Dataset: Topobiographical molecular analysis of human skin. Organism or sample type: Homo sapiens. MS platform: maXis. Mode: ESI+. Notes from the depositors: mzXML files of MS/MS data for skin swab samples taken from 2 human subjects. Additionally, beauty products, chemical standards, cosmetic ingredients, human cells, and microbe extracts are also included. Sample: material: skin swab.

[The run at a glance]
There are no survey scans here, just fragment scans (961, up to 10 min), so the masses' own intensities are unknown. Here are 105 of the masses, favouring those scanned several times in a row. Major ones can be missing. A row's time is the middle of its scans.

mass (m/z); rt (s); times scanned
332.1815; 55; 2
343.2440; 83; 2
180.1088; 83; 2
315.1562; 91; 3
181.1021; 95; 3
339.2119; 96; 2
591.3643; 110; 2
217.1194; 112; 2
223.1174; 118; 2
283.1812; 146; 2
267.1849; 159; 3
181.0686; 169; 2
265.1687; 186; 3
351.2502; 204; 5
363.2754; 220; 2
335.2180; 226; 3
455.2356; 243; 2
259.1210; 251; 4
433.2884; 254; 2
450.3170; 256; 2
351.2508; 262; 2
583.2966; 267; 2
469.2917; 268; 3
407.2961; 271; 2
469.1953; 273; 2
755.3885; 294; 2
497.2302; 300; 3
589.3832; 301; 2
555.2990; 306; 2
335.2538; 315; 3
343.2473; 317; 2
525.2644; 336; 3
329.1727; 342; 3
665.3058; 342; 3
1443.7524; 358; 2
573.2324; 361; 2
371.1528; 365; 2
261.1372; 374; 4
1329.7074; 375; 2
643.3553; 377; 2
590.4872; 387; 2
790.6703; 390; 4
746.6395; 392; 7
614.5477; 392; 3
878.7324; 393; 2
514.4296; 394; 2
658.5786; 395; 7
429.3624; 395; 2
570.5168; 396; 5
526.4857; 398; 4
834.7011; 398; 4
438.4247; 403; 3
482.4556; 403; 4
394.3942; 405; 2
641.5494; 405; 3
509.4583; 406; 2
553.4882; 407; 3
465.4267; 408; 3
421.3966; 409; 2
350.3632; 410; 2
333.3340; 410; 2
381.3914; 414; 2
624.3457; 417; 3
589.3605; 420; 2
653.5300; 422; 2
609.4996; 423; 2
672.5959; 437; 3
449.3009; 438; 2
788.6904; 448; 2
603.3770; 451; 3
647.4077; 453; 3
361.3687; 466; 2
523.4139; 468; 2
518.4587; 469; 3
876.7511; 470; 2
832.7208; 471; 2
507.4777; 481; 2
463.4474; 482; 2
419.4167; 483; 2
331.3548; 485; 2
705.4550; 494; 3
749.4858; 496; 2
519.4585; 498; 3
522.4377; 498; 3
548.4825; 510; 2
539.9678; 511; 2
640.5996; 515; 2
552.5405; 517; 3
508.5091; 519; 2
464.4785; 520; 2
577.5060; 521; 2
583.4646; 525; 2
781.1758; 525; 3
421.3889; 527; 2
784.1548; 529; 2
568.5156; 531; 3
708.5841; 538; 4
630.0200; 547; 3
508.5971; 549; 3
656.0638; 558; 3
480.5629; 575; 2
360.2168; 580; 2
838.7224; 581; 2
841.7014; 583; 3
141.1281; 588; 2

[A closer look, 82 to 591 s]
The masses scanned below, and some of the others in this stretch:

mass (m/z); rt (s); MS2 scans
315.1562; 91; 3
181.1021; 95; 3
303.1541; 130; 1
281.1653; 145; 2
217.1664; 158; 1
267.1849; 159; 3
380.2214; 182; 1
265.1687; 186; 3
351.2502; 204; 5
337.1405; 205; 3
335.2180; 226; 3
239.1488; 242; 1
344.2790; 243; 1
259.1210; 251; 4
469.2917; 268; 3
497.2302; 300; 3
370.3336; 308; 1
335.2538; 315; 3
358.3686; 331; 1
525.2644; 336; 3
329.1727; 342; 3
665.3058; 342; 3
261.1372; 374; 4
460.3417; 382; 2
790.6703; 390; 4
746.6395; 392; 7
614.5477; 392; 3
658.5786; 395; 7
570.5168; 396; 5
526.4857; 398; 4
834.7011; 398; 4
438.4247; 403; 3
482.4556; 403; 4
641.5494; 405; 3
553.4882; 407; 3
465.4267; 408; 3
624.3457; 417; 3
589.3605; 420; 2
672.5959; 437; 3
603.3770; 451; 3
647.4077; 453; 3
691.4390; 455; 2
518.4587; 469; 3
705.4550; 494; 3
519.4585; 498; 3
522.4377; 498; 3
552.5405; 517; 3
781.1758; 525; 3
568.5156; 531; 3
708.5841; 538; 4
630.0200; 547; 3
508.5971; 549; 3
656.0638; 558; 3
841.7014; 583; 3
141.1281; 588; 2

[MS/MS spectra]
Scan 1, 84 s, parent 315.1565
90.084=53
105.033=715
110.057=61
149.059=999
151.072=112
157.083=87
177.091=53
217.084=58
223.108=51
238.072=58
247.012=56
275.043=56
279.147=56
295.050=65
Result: Ion formula probably C17H24NaO4+.
Possible structures for C17H24O4 [M+Na]+ (probability):
  2-octanoyloxyethyl benzoate, CCCCCCCC(=O)OCCOC(=O)c1ccccc1 (19%)
  2-(2-ethylhexanoyloxy)ethyl benzoate, CCCCC(CC)C(=O)OCCOC(=O)c1ccccc1 (5%)
  not listed (76%)
Fragment ions:
  105.033 C7H5O+
  149.059 C9H9O2+ (C8H15NaO2 lost)
  151.072 C7H12NaO2+ (C10H12O2 lost)
  157.083 C6H14NaO3+ (C11H10O lost)
  177.091 C11H13O2+ (C6H11NaO2 lost)
  223.108 C14H16NaO+ (C3H8O3 lost)

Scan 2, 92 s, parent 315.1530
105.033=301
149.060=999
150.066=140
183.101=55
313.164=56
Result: Ion formula probably C17H24NaO4+.
Possible structures for C17H24O4 [M+Na]+ (probability):
  2-octanoyloxyethyl benzoate, CCCCCCCC(=O)OCCOC(=O)c1ccccc1 (19%)
  2-(2-ethylhexanoyloxy)ethyl benzoate, CCCCC(CC)C(=O)OCCOC(=O)c1ccccc1 (5%)
  not listed (76%)
Fragment ions:
  105.033 C7H5O+
  149.060 C9H9O2+ (C8H15NaO2 lost)
  183.101 C10H15O3+ (C7H9NaO lost)

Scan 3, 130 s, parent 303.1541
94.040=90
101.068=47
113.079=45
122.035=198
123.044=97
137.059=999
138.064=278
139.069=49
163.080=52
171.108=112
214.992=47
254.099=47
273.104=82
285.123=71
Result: Ion formula probably C13H23N2O6+. This spectrum alone may not be enough to confirm it.
Possible structures for C13H22N2O6 [M+H]+ (probability):
  CC(=O)NC(CCCN(O)C(=O)C=C(C)CCO)C(=O)O (29%)
  not listed (71%)
Fragment ions:
  123.044 C7H7O2+ (C6H16N2O4 lost)
  137.059 C8H9O2+ (C5H14N2O4 lost)
  254.099 C12H16NO5+
  273.104 C11H17N2O6+ (C2H6 lost)

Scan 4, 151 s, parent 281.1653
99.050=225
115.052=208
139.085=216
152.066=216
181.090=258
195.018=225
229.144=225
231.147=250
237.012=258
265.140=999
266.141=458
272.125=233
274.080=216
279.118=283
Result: Ion formula probably C18H21N2O+.

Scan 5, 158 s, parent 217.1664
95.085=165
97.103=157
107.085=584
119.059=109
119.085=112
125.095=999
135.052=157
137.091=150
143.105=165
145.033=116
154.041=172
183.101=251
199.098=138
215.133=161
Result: [M+H]+ of C9H20N4O2, probably nonanedihydrazide, NNC(=O)CCCCCCCC(=O)NN.
Possible structures for C9H20N4O2 [M+H]+ (probability):
  nonanedihydrazide, NNC(=O)CCCCCCCC(=O)NN (71%)
  not listed (29%)
Fragment ions:
  95.085 C7H11+ (C2H10N4O2 lost)
  119.059 C7H7N2+

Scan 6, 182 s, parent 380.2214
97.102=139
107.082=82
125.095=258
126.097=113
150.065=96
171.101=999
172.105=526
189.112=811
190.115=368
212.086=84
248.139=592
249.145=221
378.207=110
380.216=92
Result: Ion formula probably C19H30N3O5+. This scan alone may not settle the call.
Fragment ions:
  97.102 C7H13+
  107.082 C3H11N2O2+
  125.095 C8H13O+
  150.065 C7H8N3O+
  171.101 C9H15O3+
  172.105 C7H14N3O2+
  189.112 C9H17O4+ (C10H13N3O lost)
  380.216 precursor

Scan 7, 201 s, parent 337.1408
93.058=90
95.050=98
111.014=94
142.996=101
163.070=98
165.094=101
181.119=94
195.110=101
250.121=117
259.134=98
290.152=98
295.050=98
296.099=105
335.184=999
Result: Ion formula probably C19H22NaO4+. Another ion of the same compound would help confirm this.

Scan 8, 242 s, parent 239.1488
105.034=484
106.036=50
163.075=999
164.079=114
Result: Ion formula probably C10H23O6+. May be an in-source fragment. Some main peaks are unassigned, so the spectrum may be mixed.

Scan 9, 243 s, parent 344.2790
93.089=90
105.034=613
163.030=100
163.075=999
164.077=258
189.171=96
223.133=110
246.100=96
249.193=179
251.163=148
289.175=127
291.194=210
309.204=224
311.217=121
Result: Ion formula probably C19H38NO4+.
Fragment ions:
  105.034 C7H5O+
  163.075 C10H11O2+

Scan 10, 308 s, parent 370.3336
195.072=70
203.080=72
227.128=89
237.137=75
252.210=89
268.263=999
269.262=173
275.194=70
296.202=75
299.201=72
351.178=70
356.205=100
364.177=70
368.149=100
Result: Ion formula probably C22H44NO3+.
Fragment ions:
  268.263 C17H34NO+ (C5H10O2 lost)

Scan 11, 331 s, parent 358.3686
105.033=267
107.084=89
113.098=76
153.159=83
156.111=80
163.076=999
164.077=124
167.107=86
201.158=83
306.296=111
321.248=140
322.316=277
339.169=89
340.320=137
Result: Ion formula probably C22H48NO2+. This spectrum alone may not be enough to confirm it.

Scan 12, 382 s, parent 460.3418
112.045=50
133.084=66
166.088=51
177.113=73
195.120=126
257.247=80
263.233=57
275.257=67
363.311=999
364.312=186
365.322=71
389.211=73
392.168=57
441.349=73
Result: Ion formula probably C28H46NO4+.
Fragment ions:
  257.247 C16H33O2+
  263.233 C18H31O+ (C10H15NO3 lost)
  275.257 C16H35O3+ (C12H11NO lost)
  365.322 C27H41+ (CH5NO4 lost)

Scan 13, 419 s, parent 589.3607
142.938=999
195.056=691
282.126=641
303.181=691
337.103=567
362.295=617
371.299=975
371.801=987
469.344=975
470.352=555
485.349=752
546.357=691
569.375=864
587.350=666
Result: Ion formula probably C27H57O11S+. Another ion of the same compound would help confirm this.

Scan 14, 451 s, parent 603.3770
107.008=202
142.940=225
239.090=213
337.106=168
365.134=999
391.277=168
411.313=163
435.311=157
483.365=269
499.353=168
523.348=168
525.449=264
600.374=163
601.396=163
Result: Ion formula probably C28H59O11S+. Another ion of the same compound would help confirm this.

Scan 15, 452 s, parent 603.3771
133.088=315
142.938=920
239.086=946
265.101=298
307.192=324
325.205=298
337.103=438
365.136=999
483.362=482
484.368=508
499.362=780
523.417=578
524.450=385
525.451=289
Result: Ion formula probably C28H59O11S+. Another ion of the same compound would help confirm this.

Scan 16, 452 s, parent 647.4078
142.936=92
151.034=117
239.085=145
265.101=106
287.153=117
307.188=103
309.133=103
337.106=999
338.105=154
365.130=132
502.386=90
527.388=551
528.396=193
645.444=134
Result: Ion formula probably C30H63O12S+. Another ion of the same compound would help confirm this.

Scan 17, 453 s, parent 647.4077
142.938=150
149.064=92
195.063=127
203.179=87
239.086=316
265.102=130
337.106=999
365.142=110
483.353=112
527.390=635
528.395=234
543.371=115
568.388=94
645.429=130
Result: Ion formula probably C30H63O12S+. Another ion of the same compound would help confirm this.

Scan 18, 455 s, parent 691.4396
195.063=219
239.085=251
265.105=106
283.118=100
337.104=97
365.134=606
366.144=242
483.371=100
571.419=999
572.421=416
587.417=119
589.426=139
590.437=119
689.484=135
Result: C34H68KO11+; most likely C34H68O11 as [M+K]+. No structure assigned. Another ion of the same compound would help confirm this.
Fragment ions:
  195.063 C10H11O4+
  265.105 C14H17O5+
  283.118 C14H19O6+
  571.419 C32H59O8+
  587.417 C32H59O9+
  589.426 C32H61O9+

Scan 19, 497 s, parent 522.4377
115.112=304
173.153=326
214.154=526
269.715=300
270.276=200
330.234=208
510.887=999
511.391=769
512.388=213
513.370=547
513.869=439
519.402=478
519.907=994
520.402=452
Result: Ion formula probably C28H60NO7+. This scan alone may not settle the call. Some main peaks are unassigned, so the spectrum may be mixed.

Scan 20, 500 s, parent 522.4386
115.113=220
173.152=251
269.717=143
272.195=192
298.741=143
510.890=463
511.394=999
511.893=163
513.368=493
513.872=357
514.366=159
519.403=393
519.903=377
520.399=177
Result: Ion formula probably C28H60NO7+. This scan alone may not settle the call. Some main peaks are unassigned, so the spectrum may be mixed.

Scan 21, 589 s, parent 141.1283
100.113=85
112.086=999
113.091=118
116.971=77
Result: Ion formula probably C9H17O+.
Possible structures for C9H16O [M+H]+ (probability):
  3-nonen-2-one, CCCCCC=CC(C)=O (10%)
  not listed (90%)

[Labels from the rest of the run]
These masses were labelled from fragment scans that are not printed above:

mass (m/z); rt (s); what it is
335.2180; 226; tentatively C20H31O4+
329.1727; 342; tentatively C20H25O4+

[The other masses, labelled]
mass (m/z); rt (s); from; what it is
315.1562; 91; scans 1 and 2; tentatively C17H24NaO4+
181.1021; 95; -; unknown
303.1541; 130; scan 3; tentatively C13H23N2O6+
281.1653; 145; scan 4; tentatively C18H21N2O+
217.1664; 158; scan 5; likely nonanedihydrazide, C9H20N4O2 [M+H]+
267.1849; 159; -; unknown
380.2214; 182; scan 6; tentatively C19H30N3O5+
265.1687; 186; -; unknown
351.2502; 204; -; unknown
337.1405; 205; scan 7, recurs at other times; tentatively C19H22NaO4+ (perhaps background, or a peak's tail)
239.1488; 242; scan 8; tentatively C10H23O6+ (the spectrum may be mixed)
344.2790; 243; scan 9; tentatively C19H38NO4+
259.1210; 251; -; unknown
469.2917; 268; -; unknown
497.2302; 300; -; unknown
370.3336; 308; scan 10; tentatively C22H44NO3+
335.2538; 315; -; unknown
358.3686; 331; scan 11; tentatively C22H48NO2+
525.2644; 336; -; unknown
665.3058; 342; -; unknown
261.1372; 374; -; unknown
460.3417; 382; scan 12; tentatively C28H46NO4+
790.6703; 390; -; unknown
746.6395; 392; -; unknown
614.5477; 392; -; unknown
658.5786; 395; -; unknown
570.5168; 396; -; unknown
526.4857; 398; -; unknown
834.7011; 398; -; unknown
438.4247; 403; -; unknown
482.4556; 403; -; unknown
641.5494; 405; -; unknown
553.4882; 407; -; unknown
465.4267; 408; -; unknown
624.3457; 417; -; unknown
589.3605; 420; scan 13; tentatively C27H57O11S+
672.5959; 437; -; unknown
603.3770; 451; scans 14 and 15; tentatively C28H59O11S+, in a PEG-type series, so probably a contaminant
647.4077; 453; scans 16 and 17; tentatively C30H63O12S+, in a PEG-type series, so probably a contaminant
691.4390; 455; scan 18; probably C34H68O11 [M+K]+, in a PEG-type series, so probably a contaminant
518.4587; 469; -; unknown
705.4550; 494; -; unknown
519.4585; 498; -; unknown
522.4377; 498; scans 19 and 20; tentatively C28H60NO7+ (the spectrum may be mixed)
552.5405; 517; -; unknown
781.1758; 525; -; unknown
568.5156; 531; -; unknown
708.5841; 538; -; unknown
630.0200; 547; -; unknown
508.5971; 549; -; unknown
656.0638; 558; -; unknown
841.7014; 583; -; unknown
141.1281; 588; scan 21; tentatively C9H17O+